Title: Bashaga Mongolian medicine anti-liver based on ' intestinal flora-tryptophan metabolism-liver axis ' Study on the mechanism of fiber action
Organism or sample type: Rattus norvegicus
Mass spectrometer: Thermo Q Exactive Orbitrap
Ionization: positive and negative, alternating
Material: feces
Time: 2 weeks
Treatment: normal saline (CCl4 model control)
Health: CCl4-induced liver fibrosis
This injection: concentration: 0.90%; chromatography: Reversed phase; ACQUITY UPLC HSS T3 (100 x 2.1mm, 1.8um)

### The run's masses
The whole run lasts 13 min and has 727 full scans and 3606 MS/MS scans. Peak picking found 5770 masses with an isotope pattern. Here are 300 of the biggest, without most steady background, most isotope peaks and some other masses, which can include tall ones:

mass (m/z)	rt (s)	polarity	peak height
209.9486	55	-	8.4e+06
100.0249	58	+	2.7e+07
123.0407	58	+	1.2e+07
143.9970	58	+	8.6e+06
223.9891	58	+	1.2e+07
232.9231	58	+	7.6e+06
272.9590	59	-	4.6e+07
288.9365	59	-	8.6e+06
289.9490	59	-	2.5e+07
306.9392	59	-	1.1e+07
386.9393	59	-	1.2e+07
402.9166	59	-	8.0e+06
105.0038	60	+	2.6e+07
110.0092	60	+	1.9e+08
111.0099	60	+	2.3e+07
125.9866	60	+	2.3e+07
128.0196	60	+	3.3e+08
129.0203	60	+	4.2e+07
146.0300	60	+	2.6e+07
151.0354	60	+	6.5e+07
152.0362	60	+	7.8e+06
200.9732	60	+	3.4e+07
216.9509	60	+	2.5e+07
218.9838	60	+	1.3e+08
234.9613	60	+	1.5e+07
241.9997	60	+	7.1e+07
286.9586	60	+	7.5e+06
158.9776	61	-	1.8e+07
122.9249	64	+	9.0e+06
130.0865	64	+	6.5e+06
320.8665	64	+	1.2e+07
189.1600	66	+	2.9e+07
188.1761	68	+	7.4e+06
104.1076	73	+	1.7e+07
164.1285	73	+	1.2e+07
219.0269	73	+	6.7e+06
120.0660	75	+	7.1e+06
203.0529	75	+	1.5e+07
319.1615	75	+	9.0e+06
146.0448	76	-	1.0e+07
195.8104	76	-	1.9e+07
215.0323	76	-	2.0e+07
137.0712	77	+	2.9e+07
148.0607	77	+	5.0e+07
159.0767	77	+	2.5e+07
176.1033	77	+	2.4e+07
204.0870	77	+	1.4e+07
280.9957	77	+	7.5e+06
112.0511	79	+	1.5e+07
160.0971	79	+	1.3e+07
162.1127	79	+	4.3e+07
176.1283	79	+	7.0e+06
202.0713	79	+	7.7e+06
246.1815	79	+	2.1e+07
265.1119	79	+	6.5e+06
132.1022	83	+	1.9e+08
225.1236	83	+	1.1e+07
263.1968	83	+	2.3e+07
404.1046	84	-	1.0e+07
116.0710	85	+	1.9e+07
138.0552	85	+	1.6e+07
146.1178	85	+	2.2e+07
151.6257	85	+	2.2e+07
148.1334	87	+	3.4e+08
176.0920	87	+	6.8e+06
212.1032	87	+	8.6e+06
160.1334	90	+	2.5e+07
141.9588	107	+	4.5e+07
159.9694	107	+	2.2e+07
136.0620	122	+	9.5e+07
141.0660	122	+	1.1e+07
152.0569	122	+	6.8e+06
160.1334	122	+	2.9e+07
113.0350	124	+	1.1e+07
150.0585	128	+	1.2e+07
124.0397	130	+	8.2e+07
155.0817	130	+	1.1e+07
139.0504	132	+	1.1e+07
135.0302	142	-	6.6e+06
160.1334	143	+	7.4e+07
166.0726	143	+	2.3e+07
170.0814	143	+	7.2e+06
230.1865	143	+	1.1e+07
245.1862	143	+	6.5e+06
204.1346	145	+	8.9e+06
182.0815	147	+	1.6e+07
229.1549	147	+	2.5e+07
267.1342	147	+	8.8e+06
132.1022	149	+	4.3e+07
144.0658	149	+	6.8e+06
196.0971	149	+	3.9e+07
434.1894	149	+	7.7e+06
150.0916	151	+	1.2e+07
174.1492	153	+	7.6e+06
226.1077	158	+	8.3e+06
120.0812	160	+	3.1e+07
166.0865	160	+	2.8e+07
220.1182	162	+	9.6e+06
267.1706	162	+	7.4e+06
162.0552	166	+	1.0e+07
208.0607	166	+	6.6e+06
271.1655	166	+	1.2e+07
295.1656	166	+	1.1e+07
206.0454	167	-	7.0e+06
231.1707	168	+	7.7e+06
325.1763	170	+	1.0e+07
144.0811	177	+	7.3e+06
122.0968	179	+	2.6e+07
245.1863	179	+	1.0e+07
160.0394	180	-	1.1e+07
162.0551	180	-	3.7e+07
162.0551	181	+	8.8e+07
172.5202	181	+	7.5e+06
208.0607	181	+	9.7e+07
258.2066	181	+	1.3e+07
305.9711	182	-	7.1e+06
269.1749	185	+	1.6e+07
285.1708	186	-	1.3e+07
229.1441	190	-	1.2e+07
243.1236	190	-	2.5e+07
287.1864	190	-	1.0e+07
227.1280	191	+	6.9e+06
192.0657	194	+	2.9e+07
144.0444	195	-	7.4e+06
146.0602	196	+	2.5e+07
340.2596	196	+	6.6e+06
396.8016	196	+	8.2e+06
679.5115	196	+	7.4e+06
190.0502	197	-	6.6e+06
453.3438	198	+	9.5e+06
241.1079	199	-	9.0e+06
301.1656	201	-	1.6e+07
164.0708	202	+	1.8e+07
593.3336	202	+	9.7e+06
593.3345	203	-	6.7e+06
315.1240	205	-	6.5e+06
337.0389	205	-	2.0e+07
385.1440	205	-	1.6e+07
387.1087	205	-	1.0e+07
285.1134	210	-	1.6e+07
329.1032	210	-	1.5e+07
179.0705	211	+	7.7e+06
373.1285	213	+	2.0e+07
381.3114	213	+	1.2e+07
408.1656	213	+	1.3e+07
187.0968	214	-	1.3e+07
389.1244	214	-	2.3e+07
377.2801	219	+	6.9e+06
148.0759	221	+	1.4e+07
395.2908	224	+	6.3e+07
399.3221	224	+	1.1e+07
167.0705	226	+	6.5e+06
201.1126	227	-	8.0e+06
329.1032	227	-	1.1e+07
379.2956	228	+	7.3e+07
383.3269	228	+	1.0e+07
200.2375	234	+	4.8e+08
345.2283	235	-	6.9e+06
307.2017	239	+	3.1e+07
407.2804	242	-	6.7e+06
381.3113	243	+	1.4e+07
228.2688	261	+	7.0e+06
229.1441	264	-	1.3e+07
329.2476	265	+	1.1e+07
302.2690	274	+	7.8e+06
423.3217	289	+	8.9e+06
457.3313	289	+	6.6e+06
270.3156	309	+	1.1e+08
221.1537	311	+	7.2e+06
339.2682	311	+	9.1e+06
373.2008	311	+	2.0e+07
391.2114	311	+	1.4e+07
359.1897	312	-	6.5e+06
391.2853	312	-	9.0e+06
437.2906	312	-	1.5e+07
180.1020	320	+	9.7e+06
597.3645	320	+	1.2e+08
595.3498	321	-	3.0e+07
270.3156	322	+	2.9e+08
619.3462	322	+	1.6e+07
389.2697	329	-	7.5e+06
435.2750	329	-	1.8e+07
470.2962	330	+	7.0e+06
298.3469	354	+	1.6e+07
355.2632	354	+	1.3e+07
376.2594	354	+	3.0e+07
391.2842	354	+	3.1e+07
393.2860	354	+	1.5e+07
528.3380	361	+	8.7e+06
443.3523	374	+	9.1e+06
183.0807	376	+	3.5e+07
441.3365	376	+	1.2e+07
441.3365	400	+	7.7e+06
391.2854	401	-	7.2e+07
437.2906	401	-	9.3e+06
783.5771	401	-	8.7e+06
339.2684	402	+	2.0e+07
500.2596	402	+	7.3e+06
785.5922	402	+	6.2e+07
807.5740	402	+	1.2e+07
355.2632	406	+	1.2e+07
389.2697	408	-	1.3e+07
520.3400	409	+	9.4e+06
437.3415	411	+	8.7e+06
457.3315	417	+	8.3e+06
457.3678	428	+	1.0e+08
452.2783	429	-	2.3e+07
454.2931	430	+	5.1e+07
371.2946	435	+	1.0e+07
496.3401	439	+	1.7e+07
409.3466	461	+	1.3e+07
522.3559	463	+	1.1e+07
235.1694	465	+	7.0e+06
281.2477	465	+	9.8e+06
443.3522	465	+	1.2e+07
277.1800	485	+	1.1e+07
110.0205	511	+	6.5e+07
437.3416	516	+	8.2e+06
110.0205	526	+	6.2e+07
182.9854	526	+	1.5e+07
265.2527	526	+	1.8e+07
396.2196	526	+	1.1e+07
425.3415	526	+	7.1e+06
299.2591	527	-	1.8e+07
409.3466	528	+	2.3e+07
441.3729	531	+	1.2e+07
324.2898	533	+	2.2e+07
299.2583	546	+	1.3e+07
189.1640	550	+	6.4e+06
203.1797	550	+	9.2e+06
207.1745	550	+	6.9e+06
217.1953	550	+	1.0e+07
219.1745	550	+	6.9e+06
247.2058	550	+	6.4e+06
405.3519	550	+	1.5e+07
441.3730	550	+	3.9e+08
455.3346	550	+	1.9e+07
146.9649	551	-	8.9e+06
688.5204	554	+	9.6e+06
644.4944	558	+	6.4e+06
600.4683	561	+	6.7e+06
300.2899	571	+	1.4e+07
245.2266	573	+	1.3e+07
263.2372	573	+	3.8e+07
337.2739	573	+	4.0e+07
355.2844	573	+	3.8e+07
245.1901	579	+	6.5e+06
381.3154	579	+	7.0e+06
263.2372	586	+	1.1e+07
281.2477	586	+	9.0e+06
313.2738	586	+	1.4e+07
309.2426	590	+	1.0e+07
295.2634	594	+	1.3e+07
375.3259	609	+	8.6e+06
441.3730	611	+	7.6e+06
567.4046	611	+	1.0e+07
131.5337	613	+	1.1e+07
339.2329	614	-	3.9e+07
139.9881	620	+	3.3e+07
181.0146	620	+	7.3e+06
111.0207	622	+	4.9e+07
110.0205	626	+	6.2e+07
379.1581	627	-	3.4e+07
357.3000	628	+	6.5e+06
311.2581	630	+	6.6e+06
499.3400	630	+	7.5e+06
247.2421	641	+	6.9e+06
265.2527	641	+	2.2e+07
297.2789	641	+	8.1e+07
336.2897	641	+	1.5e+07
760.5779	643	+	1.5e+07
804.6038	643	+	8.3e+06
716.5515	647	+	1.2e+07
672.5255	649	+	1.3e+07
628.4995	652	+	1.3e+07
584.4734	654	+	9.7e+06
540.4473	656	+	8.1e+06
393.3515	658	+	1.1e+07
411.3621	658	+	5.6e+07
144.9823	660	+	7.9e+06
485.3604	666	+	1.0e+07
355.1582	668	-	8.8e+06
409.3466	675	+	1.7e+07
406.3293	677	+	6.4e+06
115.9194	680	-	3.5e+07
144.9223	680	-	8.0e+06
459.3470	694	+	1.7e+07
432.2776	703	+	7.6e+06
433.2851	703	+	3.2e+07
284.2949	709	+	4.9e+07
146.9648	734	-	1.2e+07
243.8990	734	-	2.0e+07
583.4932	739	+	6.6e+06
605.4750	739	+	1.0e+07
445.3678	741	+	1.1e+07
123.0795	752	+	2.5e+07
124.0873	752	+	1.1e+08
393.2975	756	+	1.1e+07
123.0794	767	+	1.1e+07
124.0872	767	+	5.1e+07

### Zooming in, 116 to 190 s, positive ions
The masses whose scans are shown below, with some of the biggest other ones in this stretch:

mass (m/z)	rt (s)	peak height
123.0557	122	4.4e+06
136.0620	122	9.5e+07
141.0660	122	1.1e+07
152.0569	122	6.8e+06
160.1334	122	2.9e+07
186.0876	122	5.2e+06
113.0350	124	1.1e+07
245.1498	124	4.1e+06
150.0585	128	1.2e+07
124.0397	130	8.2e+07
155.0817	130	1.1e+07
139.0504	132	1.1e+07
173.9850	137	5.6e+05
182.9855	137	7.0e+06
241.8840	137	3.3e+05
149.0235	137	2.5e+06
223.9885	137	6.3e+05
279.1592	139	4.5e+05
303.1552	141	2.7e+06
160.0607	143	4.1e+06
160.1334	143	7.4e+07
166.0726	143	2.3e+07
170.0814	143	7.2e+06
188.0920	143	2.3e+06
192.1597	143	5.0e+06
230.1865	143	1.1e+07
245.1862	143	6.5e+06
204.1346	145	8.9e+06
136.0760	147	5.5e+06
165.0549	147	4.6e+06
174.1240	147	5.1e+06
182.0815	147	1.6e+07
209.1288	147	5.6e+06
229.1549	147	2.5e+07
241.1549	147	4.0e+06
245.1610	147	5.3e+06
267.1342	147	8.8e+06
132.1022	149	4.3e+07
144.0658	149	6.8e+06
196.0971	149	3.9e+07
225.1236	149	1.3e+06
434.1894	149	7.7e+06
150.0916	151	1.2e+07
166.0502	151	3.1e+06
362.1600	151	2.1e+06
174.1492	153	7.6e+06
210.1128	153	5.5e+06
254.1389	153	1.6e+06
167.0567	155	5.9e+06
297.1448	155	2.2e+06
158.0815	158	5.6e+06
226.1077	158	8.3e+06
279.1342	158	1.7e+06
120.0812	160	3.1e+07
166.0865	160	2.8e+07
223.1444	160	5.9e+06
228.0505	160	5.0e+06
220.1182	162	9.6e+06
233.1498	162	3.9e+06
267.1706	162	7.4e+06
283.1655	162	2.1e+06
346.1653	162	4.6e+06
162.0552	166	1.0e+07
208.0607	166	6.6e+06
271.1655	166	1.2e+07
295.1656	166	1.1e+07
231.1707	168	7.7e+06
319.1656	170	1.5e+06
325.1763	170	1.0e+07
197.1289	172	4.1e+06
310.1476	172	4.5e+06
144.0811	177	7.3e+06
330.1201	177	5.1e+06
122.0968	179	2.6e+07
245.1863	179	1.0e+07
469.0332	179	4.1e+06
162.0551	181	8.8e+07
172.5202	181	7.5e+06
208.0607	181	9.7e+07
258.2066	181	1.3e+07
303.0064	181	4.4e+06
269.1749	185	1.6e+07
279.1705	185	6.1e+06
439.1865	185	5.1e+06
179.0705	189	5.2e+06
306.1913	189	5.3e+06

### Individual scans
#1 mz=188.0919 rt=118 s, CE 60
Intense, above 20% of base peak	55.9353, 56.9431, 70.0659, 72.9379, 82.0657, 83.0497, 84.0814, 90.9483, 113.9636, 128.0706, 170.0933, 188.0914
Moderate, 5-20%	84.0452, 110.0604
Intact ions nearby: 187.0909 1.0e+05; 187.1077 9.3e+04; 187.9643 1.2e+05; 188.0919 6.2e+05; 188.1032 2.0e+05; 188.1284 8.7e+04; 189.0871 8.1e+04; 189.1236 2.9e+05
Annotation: Ion formula probably C8H14NO4+. A better scan would help confirm this. Confidence 0.74.
Assigned peaks:
70.0659 C4H8N+
82.0657 C5H8N+
83.0497 C5H7O+
84.0452 C4H6NO+
84.0814 C5H10N+
110.0604 C6H8NO+ loss of C2H6O3
128.0706 C6H10NO2+ loss of C2H4O2
188.0914 precursor

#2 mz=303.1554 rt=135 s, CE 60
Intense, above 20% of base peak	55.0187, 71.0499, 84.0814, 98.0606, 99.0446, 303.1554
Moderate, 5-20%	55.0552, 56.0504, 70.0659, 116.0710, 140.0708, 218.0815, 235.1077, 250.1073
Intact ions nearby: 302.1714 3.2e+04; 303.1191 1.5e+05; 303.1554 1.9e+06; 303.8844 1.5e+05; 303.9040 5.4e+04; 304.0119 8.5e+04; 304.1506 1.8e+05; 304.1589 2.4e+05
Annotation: Ranked ion formulas (unconfirmed): C13H23N2O6+, score 0.65. The first would be C13H22N2O6 as [M+H]+. If C13H23N2O6+: fragments: 218.0815 C12H12NO3+, 140.0708 C7H10NO2+, 116.0710 C5H10NO2+, 99.0446 C5H7O2+, 98.0606 C5H8NO+, 84.0814 C5H10N+, 71.0499 C4H7O+, 70.0659 C4H8N+, 56.0504 C3H6N+, 55.0552 C4H7+, 55.0187 C3H3O+. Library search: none.

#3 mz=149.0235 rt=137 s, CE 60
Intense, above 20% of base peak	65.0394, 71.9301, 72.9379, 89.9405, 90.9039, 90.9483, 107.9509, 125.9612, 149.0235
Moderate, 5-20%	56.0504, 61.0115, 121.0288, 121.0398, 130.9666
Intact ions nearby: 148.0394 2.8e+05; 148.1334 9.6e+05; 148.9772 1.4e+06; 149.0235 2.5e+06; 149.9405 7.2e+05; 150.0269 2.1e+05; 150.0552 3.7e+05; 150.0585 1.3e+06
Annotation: The ion is C8H5O3+. Possibly formed in the source. Much of the strong signal is not assigned to this ion.

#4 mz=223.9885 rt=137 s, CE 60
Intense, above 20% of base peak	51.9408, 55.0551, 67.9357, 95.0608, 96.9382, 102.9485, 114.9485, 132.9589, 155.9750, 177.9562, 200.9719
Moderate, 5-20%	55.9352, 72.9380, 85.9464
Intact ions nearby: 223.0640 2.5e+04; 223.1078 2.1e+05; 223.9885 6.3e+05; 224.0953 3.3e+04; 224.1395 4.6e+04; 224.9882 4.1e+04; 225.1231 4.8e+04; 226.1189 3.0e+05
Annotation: Reads as inorganic or metal-containing ion. Confidence 0.80.

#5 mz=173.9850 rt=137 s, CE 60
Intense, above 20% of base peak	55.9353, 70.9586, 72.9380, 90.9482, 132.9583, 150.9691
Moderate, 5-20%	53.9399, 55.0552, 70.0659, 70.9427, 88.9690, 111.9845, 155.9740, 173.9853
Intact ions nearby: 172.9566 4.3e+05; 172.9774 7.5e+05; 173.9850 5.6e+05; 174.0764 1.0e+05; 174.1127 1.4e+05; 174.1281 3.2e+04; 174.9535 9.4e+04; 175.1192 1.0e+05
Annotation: Reads as inorganic or metal-containing ion. Confidence 0.80.

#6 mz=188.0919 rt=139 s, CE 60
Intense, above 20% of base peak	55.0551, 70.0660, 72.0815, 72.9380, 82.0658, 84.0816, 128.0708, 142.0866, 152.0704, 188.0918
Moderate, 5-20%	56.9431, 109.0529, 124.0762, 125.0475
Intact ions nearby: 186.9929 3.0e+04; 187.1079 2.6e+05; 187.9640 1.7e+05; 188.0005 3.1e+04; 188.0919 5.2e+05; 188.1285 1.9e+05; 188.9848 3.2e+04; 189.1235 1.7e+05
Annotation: Ion C8H14NO4+, likely [M+H]+ of C8H13NO4; structure open. Confidence 0.85. Likely class: Carboxylic acids and derivatives.
Assigned peaks:
55.0551 C4H7+
70.0660 C4H8N+
72.0815 C4H10N+
82.0658 C5H8N+
84.0816 C5H10N+
109.0529 C6H7NO+•
124.0762 C7H10NO+ loss of CH2O2 + H2O
125.0475 C6H7NO2+•
128.0708 C6H10NO2+ loss of C2H4O2
142.0866 C7H12NO2+ loss of CH2O2
152.0704 C8H10NO2+ loss of 2 H2O
188.0918 precursor

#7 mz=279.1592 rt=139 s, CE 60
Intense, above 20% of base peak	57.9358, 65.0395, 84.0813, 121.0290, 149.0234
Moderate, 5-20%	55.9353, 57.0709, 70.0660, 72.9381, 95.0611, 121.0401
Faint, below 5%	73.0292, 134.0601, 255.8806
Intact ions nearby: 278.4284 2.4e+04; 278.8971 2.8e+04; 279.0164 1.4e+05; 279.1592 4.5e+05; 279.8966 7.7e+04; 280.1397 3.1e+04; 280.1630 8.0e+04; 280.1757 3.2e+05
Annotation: Low-mass fragments fit 95.0611 C5H7N2+, 84.0813 C5H10N+, 70.0660 C4H8N+. Possible markers: 84.0813 (lysine or pipecolate immonium), 70.0660 (proline immonium). No confident formula. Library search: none.

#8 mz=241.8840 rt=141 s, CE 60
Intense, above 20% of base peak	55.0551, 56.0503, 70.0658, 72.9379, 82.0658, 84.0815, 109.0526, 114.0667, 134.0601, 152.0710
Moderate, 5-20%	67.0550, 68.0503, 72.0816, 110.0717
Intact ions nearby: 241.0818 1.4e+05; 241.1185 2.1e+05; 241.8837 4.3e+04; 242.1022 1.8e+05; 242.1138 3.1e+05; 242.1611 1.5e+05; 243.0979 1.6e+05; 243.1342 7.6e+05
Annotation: No confident formula. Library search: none. The spectrum may be mixed.

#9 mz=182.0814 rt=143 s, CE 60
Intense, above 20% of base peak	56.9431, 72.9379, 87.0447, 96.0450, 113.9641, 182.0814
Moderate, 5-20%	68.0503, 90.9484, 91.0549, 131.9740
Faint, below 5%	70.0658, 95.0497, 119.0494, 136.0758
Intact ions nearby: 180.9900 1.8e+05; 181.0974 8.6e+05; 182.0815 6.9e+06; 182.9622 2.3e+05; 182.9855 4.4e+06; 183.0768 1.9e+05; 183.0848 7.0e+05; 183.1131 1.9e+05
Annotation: Ion formula probably C9H12NO3+. Confidence 0.61.
Assigned peaks:
68.0503 C4H6N+
70.0658 C4H8N+
87.0447 C4H7O2+ loss of C5H5NO
91.0549 C7H7+ loss of C2H5NO3
95.0497 C6H7O+ loss of C3H5NO2
96.0450 C5H6NO+ loss of C4H6O2
136.0758 C8H10NO+ loss of CH2O2
182.0814 precursor
Ranked candidates for C9H11NO3 [M+H]+:
4-(2-Formyl-1H-pyrrol-1-yl)butanoic acid, O=Cc1cccn1CCCC(=O)O: 15%
something else: 85%

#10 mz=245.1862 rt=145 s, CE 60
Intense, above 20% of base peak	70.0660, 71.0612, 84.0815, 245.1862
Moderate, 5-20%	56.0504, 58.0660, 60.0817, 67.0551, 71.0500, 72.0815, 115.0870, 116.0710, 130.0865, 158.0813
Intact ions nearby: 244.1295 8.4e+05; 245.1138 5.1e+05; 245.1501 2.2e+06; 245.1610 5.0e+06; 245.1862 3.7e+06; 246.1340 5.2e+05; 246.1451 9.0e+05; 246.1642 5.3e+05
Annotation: Ion formula probably C12H25N2O3+. The call may need more than this one scan. Confidence 0.84. The spectrum may be mixed.
Assigned peaks:
56.0504 C3H6N+
58.0660 C3H8N+
60.0817 C3H10N+
67.0551 C5H7+
70.0660 C4H8N+
71.0500 C4H7O+
71.0612 C3H7N2+
72.0815 C4H10N+
84.0815 C5H10N+
115.0870 C5H11N2O+
116.0710 C5H10NO2+
130.0865 C6H12NO2+
158.0813 C7H12NO3+ loss of C5H13N
245.1862 precursor

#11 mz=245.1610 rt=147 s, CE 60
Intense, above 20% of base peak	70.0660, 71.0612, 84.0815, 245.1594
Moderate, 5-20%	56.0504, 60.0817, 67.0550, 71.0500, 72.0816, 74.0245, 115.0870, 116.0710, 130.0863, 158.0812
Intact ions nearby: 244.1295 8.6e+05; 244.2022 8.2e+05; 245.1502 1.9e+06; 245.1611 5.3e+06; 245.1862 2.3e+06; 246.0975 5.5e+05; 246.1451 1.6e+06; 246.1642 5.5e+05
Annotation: Ion C10H21N4O3+, likely [M+H]+ of C10H20N4O3; structure open. Confidence 0.89. Likely class: Carboxylic acids and derivatives.
Assigned peaks:
56.0504 C3H6N+
60.0817 C3H10N+
67.0550 C5H7+
70.0660 C4H8N+
71.0500 C4H7O+
71.0612 C3H7N2+
72.0816 C4H10N+
74.0245 C2H4NO2+
84.0815 C5H10N+
115.0870 C5H11N2O+
116.0710 C5H10NO2+
130.0863 C6H12NO2+
158.0812 C7H12NO3+ loss of C3H9N3
245.1594 precursor
Ranked candidates for C10H20N4O3 [M+H]+:
CN=C(NC)NCCCC(NC(C)=O)C(=O)O (in silico): 21%
something else: 79%

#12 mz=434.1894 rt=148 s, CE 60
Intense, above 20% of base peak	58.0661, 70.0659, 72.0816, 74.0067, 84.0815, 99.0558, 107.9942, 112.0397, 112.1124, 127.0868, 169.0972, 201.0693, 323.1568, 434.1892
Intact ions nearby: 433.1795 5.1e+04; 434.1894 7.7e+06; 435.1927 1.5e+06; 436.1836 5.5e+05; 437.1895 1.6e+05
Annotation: Ion formula probably C17H32N5O4S2+. Confidence 0.64.
Assigned peaks:
58.0661 C3H8N+
70.0659 C4H8N+
72.0816 C4H10N+
74.0067 C2H4NS+
84.0815 C5H10N+
99.0558 C4H7N2O+
107.9942 C2H6NS2+
112.0397 C5H6NO2+
112.1124 C7H14N+
127.0868 C6H11N2O+
169.0972 C8H13N2O2+
201.0693 C8H13N2O2S+
434.1892 precursor

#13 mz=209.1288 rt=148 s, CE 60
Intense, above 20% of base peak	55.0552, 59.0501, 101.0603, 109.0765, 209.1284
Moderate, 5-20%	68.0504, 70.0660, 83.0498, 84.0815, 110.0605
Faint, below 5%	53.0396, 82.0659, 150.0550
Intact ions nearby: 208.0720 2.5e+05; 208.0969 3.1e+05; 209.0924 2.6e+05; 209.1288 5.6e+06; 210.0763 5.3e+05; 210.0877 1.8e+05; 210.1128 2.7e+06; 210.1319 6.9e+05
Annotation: Ion formula probably C11H17N2O2+. Confidence 0.82.
Assigned peaks:
55.0552 C4H7+
59.0501 C3H7O+
68.0504 C4H6N+
70.0660 C4H8N+
82.0659 C5H8N+
83.0498 C5H7O+
84.0815 C5H10N+
101.0603 C5H9O2+
109.0765 C6H9N2+
110.0605 C6H8NO+ loss of C5H9NO
150.0550 C8H8NO2+ loss of C3H9N
209.1284 precursor

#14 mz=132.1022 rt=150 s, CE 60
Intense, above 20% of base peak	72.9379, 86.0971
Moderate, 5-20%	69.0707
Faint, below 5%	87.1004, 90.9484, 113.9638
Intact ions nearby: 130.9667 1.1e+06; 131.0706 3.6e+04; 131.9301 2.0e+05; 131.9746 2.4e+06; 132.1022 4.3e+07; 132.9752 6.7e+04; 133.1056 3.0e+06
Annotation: [M+H]+ of C6H13NO2; a weak lead is Isoleucine, CCC(C)C(N)C(=O)O or something close to it. Confidence 0.61. Likely class: Carboxylic acids and derivatives.
Assigned peaks:
69.0707 C5H9+ loss of CH5NO2
86.0971 C5H12N+ loss of CH2O2

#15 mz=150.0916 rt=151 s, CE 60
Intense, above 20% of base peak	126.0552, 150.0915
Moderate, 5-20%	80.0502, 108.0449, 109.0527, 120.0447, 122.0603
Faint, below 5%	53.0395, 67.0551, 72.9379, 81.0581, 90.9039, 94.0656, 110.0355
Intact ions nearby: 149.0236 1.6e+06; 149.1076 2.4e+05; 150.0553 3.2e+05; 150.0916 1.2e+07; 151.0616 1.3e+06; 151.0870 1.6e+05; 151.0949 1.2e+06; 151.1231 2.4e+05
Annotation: The ion is C9H12NO+. Confidence 0.97.
Assigned peaks:
53.0395 C4H5+ loss of C5H7NO
80.0502 C5H6N+ loss of C4H6O
94.0656 C6H8N+ loss of C3H4O
108.0449 C6H6NO+ loss of C3H6
109.0527 C6H7NO+•
120.0447 C7H6NO+ loss of C2H6
122.0603 C7H8NO+ loss of C2H4
150.0915 precursor

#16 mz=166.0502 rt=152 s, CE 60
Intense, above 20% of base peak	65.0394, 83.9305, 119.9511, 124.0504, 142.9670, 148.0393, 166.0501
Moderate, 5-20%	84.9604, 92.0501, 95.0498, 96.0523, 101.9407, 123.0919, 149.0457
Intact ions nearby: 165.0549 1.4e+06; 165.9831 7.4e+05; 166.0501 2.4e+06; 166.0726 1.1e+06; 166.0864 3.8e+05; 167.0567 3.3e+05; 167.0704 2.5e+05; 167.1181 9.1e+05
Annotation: The ion is C8H8NO3+. The spectrum may be mixed.

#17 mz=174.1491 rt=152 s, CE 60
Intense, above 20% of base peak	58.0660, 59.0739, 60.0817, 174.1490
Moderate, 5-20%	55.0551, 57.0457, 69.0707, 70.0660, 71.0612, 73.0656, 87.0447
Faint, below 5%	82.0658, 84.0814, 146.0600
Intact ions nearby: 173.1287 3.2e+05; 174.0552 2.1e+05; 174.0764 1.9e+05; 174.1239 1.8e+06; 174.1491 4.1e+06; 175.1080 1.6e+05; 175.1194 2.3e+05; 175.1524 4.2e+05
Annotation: Ion C9H20NO2+, likely [M+H]+ of C9H19NO2; structure open. Confidence 0.71. Likely class: Carboxylic acids and derivatives.
Assigned peaks:
55.0551 C4H7+
58.0660 C3H8N+
60.0817 C3H10N+
69.0707 C5H9+
70.0660 C4H8N+
73.0656 C4H9O+
82.0658 C5H8N+
84.0814 C5H10N+ loss of C4H10O2
87.0447 C4H7O2+ loss of C5H13N
174.1490 precursor
Ranked candidates for C9H19NO2 [M+H]+:
3-methyl-2-(trimethylammonio)pentanoate, CCC(C)C(C(=O)[O-])[N+](C)(C)C: 17%
[(1S)-1-carboxy-3-methylbutyl]-trimethylazanium, CC(C)CC(C(=O)[O-])[N+](C)(C)C: 11%
something else: 72%

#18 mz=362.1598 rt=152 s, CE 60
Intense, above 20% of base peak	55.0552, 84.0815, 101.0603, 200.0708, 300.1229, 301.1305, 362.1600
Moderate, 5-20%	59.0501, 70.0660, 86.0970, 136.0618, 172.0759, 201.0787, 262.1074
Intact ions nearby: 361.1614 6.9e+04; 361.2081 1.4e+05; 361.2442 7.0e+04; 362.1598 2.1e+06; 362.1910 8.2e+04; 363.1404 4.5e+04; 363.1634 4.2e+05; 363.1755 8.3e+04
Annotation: Low-mass fragments fit 101.0603 C5H9O2+, 86.0970 C5H12N+, 84.0815 C5H10N+, 70.0660 C4H8N+. Possible markers: 84.0815 (lysine or pipecolate immonium), 70.0660 (proline immonium). No confident formula. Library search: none.

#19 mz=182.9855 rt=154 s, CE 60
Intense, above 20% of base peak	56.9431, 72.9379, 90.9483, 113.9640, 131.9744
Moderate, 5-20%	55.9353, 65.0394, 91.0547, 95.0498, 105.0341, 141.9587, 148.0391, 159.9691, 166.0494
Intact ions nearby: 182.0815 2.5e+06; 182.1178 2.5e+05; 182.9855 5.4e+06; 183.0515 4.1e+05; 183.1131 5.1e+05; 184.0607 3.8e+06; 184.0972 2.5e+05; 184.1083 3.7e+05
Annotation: Reads as inorganic or metal-containing ion. Confidence 0.80.

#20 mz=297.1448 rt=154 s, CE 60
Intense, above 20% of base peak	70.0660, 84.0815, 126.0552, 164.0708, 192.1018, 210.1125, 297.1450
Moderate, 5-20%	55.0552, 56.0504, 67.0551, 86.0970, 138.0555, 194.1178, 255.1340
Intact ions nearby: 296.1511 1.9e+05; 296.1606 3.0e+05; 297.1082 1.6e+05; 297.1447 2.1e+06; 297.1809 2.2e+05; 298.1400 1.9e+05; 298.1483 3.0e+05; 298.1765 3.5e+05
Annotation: Ion formula probably C14H21N2O5+. Confidence 0.69. Likely class: Carboxylic acids and derivatives.
Assigned peaks:
55.0552 C4H7+
56.0504 C3H6N+
67.0551 C5H7+
70.0660 C4H8N+
84.0815 C5H10N+
86.0970 C5H12N+
126.0552 C6H8NO2+
138.0555 C7H8NO2+
164.0708 C9H10NO2+
194.1178 C11H16NO2+
297.1450 precursor
Ranked candidates for C14H20N2O5 [M+H]+:
CC(=O)NC(CCCCn1cc(O)c(=O)cc1C)C(=O)O (in silico): 9%
CC(=O)NC(CCCCn1ccc(=O)c(O)c1C)C(=O)O (in silico): 7%
something else: 84%

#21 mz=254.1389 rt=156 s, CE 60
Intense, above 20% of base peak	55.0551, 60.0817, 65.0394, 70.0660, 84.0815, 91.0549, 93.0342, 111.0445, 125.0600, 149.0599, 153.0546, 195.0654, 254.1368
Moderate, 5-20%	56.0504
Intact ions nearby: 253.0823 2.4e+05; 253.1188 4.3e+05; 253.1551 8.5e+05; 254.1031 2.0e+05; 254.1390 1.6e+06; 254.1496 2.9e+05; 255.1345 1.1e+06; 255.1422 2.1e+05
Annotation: Ion formula probably C13H20NO4+. Confidence 0.68.
Assigned peaks:
55.0551 C4H7+
56.0504 C3H6N+
60.0817 C3H10N+
65.0394 C5H5+
70.0660 C4H8N+
84.0815 C5H10N+
91.0549 C7H7+
93.0342 C6H5O+
111.0445 C6H7O2+
125.0600 C7H9O2+
149.0599 C9H9O2+
153.0546 C8H9O3+
195.0654 C10H11O4+ loss of C3H9N

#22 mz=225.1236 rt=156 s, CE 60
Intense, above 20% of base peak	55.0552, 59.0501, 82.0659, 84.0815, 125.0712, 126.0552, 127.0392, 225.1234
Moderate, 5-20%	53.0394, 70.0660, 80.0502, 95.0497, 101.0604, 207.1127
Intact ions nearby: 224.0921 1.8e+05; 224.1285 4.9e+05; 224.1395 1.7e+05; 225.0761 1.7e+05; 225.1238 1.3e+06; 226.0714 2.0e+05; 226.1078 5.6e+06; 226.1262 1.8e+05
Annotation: Ion C11H17N2O3+, likely [M+H]+ of C11H16N2O3; structure open. Confidence 0.82.
Assigned peaks:
53.0394 C4H5+
55.0552 C4H7+
59.0501 C3H7O+
70.0660 C4H8N+
80.0502 C5H6N+
82.0659 C5H8N+
84.0815 C5H10N+
95.0497 C6H7O+
101.0604 C5H9O2+
125.0712 C6H9N2O+
126.0552 C6H8NO2+ loss of C5H9NO
127.0392 C6H7O3+ loss of C5H10N2
225.1234 precursor

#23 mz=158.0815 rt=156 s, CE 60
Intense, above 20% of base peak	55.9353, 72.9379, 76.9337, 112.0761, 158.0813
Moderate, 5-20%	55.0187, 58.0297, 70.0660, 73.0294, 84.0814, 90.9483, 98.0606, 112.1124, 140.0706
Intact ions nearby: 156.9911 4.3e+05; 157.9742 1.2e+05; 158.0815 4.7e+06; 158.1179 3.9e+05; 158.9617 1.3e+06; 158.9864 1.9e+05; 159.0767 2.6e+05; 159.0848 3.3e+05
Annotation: The ion is C7H12NO3+. A better scan would help confirm this.

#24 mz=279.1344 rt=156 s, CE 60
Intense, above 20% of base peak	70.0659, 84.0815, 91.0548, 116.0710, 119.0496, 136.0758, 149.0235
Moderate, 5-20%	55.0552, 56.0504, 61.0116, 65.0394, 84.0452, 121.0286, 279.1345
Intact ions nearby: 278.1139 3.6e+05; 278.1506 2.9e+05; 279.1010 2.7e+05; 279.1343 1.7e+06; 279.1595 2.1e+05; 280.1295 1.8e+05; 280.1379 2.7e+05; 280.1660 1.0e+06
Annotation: [M+H]+ of C14H18N2O4; a weak lead is tyrosyl-proline, NC(Cc1ccc(O)cc1)C(=O)N1CCCC1C(=O)O or something close to it. Confidence 0.65. Likely class: Carboxylic acids and derivatives.
Assigned peaks:
55.0552 C4H7+
56.0504 C3H6N+
65.0394 C5H5+
70.0659 C4H8N+
84.0452 C4H6NO+
84.0815 C5H10N+
91.0548 C7H7+
116.0710 C5H10NO2+
119.0496 C8H7O+
121.0286 C7H5O2+
136.0758 C8H10NO+
149.0235 C8H5O3+
279.1345 precursor

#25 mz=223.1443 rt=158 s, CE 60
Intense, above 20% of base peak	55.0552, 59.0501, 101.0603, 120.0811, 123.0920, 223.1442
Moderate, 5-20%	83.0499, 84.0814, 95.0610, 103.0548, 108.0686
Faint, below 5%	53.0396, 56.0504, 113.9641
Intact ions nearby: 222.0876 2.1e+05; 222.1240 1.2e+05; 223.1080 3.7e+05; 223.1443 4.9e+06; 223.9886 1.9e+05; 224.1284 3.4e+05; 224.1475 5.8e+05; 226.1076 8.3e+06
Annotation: Ion formula probably C12H19N2O2+. Confidence 0.75.
Assigned peaks:
53.0396 C4H5+
55.0552 C4H7+
59.0501 C3H7O+
83.0499 C5H7O+
84.0814 C5H10N+
95.0610 C5H7N2+
101.0603 C5H9O2+
103.0548 C8H7+
108.0686 C6H8N2+•
120.0811 C8H10N+
123.0920 C7H11N2+
223.1442 precursor

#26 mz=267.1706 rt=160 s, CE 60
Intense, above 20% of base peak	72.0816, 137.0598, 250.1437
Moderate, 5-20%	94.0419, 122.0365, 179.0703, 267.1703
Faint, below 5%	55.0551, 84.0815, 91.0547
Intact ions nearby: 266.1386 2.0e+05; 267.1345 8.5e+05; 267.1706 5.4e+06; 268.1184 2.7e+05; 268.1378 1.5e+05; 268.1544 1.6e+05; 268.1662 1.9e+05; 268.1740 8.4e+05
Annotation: [M+H]+ of C14H22N2O3, probably COc1cc(CCC(=O)NCCCCN)ccc1O. Confidence 0.75. Likely class: Phenols.
Assigned peaks:
72.0816 C4H10N+
84.0815 C5H10N+
122.0365 C7H6O2+•
137.0598 C8H9O2+
179.0703 C10H11O3+ loss of C4H12N2
267.1703 precursor
Ranked candidates for C14H22N2O3 [M+H]+:
COc1cc(CCC(=O)NCCCCN)ccc1O: 75%
something else: 25%

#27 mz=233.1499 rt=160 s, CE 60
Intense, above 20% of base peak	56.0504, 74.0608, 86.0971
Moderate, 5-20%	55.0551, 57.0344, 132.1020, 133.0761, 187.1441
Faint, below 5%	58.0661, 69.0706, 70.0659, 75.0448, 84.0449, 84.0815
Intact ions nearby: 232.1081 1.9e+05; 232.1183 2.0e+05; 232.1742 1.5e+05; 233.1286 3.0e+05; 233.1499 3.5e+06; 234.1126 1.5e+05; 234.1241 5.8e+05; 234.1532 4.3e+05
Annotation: Ion C10H21N2O4+, likely [M+H]+ of C10H20N2O4; structure open. Confidence 0.98. Likely class: Carboxylic acids and derivatives.
Assigned peaks:
55.0551 C4H7+
56.0504 C3H6N+
57.0344 C3H5O+
58.0661 C3H8N+
74.0608 C3H8NO+
75.0448 C3H7O2+
84.0815 C5H10N+
86.0971 C5H12N+
132.1020 C6H14NO2+
133.0761 C8H9N2+
187.1441 C9H19N2O2+ loss of CH2O2

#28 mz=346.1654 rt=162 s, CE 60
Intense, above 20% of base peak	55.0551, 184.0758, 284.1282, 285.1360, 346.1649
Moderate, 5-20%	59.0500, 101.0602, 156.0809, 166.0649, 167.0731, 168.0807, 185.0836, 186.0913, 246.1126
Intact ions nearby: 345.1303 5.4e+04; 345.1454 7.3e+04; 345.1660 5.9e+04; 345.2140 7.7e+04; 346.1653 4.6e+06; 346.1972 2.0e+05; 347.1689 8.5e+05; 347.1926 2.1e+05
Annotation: Low-mass fragments fit 101.0602 C5H9O2+. No confident formula. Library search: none.

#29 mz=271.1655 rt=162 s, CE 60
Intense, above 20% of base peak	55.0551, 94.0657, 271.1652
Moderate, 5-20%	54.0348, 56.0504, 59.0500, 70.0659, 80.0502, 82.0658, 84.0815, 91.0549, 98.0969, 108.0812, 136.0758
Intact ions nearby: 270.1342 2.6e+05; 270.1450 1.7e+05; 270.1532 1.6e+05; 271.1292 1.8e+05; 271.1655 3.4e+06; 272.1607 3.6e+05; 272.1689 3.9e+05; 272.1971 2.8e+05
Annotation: Ion formula probably C13H23N2O4+. Confidence 0.55.
Assigned peaks:
54.0348 C3H4N+
55.0551 C4H7+
56.0504 C3H6N+
59.0500 C3H7O+
70.0659 C4H8N+
80.0502 C5H6N+
82.0658 C5H8N+
84.0815 C5H10N+
91.0549 C7H7+
94.0657 C6H8N+
98.0969 C6H12N+
108.0812 C7H10N+
136.0758 C8H10NO+
271.1652 precursor
Ranked candidates for C13H22N2O4 [M+H]+:
O=C(O)CCCCN=CCC=NCCCCC(=O)O (in silico): 20%
something else: 80%

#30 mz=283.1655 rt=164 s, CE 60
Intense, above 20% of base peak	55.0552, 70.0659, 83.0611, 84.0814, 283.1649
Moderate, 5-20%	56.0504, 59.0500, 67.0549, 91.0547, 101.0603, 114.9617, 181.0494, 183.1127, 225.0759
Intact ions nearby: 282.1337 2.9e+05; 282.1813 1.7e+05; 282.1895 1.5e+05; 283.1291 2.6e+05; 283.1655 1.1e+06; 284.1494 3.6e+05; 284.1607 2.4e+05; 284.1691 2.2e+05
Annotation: Low-mass fragments fit 101.0603 C5H9O2+, 91.0547 C7H7+, 84.0814 C5H10N+, 83.0611 C4H7N2+, 70.0659 C4H8N+, 67.0549 C5H7+. Possible markers: 84.0814 (lysine or pipecolate immonium), 70.0659 (proline immonium). No confident formula. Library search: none.

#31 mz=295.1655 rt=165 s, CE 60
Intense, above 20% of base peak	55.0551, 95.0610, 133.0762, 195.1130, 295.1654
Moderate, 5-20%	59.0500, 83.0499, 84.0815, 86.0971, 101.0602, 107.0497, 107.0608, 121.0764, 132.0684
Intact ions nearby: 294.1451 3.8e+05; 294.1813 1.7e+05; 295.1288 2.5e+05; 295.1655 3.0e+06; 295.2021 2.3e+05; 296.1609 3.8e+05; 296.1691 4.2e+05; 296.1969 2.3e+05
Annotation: [M+H]+ of C15H22N2O4; a weak lead is H-Tyr-Leu-OH, CC(C)CC(NC(=O)C(N)Cc1ccc(O)cc1)C(=O)O or something close to it. The call may need more than this one scan. Confidence 0.53.
Assigned peaks:
55.0551 C4H7+
59.0500 C3H7O+
83.0499 C5H7O+
84.0815 C5H10N+
86.0971 C5H12N+
95.0610 C5H7N2+
101.0602 C5H9O2+
107.0497 C7H7O+
107.0608 C6H7N2+
121.0764 C7H9N2+
133.0762 C8H9N2+
195.1130 C10H15N2O2+
295.1654 precursor

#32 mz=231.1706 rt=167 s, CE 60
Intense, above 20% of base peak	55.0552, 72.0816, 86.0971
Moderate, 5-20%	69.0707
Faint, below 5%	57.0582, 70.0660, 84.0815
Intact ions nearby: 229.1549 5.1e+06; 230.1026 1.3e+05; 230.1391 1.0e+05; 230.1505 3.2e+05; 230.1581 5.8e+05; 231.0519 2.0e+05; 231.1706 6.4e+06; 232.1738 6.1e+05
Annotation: [M+H]+ of C11H22N2O3; a weak lead is Valylleucine, CC(C)CC(NC(=O)C(N)C(C)C)C(=O)O or something close to it. Confidence 0.59. Likely class: Carboxylic acids and derivatives.
Assigned peaks:
55.0552 C4H7+
69.0707 C5H9+
72.0816 C4H10N+
86.0971 C5H12N+

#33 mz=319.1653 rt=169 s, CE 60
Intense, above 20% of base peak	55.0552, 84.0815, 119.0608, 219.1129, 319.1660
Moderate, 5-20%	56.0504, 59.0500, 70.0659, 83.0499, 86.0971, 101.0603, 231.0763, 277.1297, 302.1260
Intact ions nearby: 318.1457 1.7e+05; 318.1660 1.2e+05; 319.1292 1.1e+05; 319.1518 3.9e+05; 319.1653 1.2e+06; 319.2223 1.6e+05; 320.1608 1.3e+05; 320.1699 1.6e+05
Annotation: Ion formula probably C17H23N2O4+. The call may need more than this one scan. Confidence 0.76.
Assigned peaks:
55.0552 C4H7+
56.0504 C3H6N+
59.0500 C3H7O+
70.0659 C4H8N+
83.0499 C5H7O+
84.0815 C5H10N+
86.0971 C5H12N+
101.0603 C5H9O2+
119.0608 C7H7N2+
219.1129 C12H15N2O2+
319.1660 precursor

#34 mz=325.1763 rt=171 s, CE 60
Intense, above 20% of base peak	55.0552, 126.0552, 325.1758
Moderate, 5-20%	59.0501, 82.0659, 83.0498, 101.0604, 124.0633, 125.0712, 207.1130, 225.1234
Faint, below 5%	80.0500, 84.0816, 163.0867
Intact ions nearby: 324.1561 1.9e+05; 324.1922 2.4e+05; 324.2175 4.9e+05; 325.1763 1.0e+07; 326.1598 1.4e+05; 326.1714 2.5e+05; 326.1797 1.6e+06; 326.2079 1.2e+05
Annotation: Low-mass fragments fit 126.0552 C6H8NO2+, 125.0712 C6H9N2O+, 101.0604 C5H9O2+, 84.0816 C5H10N+, 83.0498 C5H7O+, 82.0659 C5H8N+, 80.0500 C5H6N+. No confident formula. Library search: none.

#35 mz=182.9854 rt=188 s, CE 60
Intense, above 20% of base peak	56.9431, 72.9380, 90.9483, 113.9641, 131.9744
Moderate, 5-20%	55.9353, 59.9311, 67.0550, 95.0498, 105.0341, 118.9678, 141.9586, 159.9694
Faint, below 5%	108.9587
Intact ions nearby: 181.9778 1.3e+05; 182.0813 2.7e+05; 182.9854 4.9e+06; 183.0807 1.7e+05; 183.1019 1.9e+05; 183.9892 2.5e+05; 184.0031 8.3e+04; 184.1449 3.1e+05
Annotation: Reads as inorganic or metal-containing ion. Confidence 0.80.

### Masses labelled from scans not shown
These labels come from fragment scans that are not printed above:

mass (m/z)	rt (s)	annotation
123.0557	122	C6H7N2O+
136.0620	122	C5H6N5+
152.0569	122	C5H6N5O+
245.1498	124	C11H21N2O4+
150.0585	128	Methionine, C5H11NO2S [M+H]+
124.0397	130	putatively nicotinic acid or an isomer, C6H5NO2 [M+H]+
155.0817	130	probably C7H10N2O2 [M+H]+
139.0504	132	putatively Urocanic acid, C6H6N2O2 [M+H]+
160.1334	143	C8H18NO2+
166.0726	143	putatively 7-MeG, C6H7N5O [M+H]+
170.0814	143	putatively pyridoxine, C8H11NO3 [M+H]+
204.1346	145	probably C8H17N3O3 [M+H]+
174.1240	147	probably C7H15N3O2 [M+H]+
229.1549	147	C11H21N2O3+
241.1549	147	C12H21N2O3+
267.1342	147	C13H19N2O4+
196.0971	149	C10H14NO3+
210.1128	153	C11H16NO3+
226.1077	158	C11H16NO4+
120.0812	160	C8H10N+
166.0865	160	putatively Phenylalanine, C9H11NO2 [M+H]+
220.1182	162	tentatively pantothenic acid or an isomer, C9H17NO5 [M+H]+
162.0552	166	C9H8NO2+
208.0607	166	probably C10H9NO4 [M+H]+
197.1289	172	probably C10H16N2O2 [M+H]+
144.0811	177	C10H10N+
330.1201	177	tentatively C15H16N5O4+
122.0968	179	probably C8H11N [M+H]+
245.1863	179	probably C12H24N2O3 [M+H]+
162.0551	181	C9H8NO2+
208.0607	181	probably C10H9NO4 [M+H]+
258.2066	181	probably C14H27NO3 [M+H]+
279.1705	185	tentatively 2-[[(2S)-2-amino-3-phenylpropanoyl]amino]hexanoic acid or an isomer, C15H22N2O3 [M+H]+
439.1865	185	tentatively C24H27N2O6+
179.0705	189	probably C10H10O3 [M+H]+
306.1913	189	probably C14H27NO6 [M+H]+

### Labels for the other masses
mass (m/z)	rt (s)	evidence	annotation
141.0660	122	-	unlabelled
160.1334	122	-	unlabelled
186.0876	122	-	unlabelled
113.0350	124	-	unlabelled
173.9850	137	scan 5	probably an inorganic or metal-containing ion
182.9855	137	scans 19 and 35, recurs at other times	probably an inorganic or metal-containing ion (perhaps background, or a peak's tail)
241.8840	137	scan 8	unlabelled
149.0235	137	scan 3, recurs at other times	probably C8H5O3+ (the spectrum may be mixed) (perhaps background, or a peak's tail)
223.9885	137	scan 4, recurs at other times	probably an inorganic or metal-containing ion (perhaps background, or a peak's tail)
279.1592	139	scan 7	unlabelled
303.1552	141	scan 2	unlabelled
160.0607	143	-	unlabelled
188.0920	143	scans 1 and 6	probably C8H13NO4 [M+H]+
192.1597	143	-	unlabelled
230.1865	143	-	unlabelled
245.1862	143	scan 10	tentatively C12H25N2O3+ (the spectrum may be mixed)
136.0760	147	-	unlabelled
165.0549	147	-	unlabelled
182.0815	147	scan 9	tentatively C9H12NO3+
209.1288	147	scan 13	tentatively C11H17N2O2+
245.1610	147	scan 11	probably C10H20N4O3 [M+H]+
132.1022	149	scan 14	tentatively Isoleucine or an isomer, C6H13NO2 [M+H]+
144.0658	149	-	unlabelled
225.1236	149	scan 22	probably C11H16N2O3 [M+H]+
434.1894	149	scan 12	tentatively C17H32N5O4S2+
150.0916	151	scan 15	C9H12NO+
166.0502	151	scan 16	probably C8H8NO3+ (the spectrum may be mixed)
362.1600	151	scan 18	unlabelled
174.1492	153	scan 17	probably C9H19NO2 [M+H]+
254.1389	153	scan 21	tentatively C13H20NO4+
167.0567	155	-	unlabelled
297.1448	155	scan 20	tentatively C14H21N2O5+
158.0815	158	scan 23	probably C7H12NO3+
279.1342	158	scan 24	tentatively tyrosyl-proline or an isomer, C14H18N2O4 [M+H]+
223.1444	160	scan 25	tentatively C12H19N2O2+
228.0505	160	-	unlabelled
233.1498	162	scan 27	probably C10H20N2O4 [M+H]+
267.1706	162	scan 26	likely COc1cc(CCC(=O)NCCCCN)ccc1O, C14H22N2O3 [M+H]+
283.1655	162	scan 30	unlabelled
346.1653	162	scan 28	unlabelled
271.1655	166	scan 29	tentatively C13H23N2O4+
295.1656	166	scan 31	tentatively H-Tyr-Leu-OH or an isomer, C15H22N2O4 [M+H]+
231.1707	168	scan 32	tentatively Valylleucine or an isomer, C11H22N2O3 [M+H]+
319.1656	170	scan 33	tentatively C17H23N2O4+
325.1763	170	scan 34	unlabelled
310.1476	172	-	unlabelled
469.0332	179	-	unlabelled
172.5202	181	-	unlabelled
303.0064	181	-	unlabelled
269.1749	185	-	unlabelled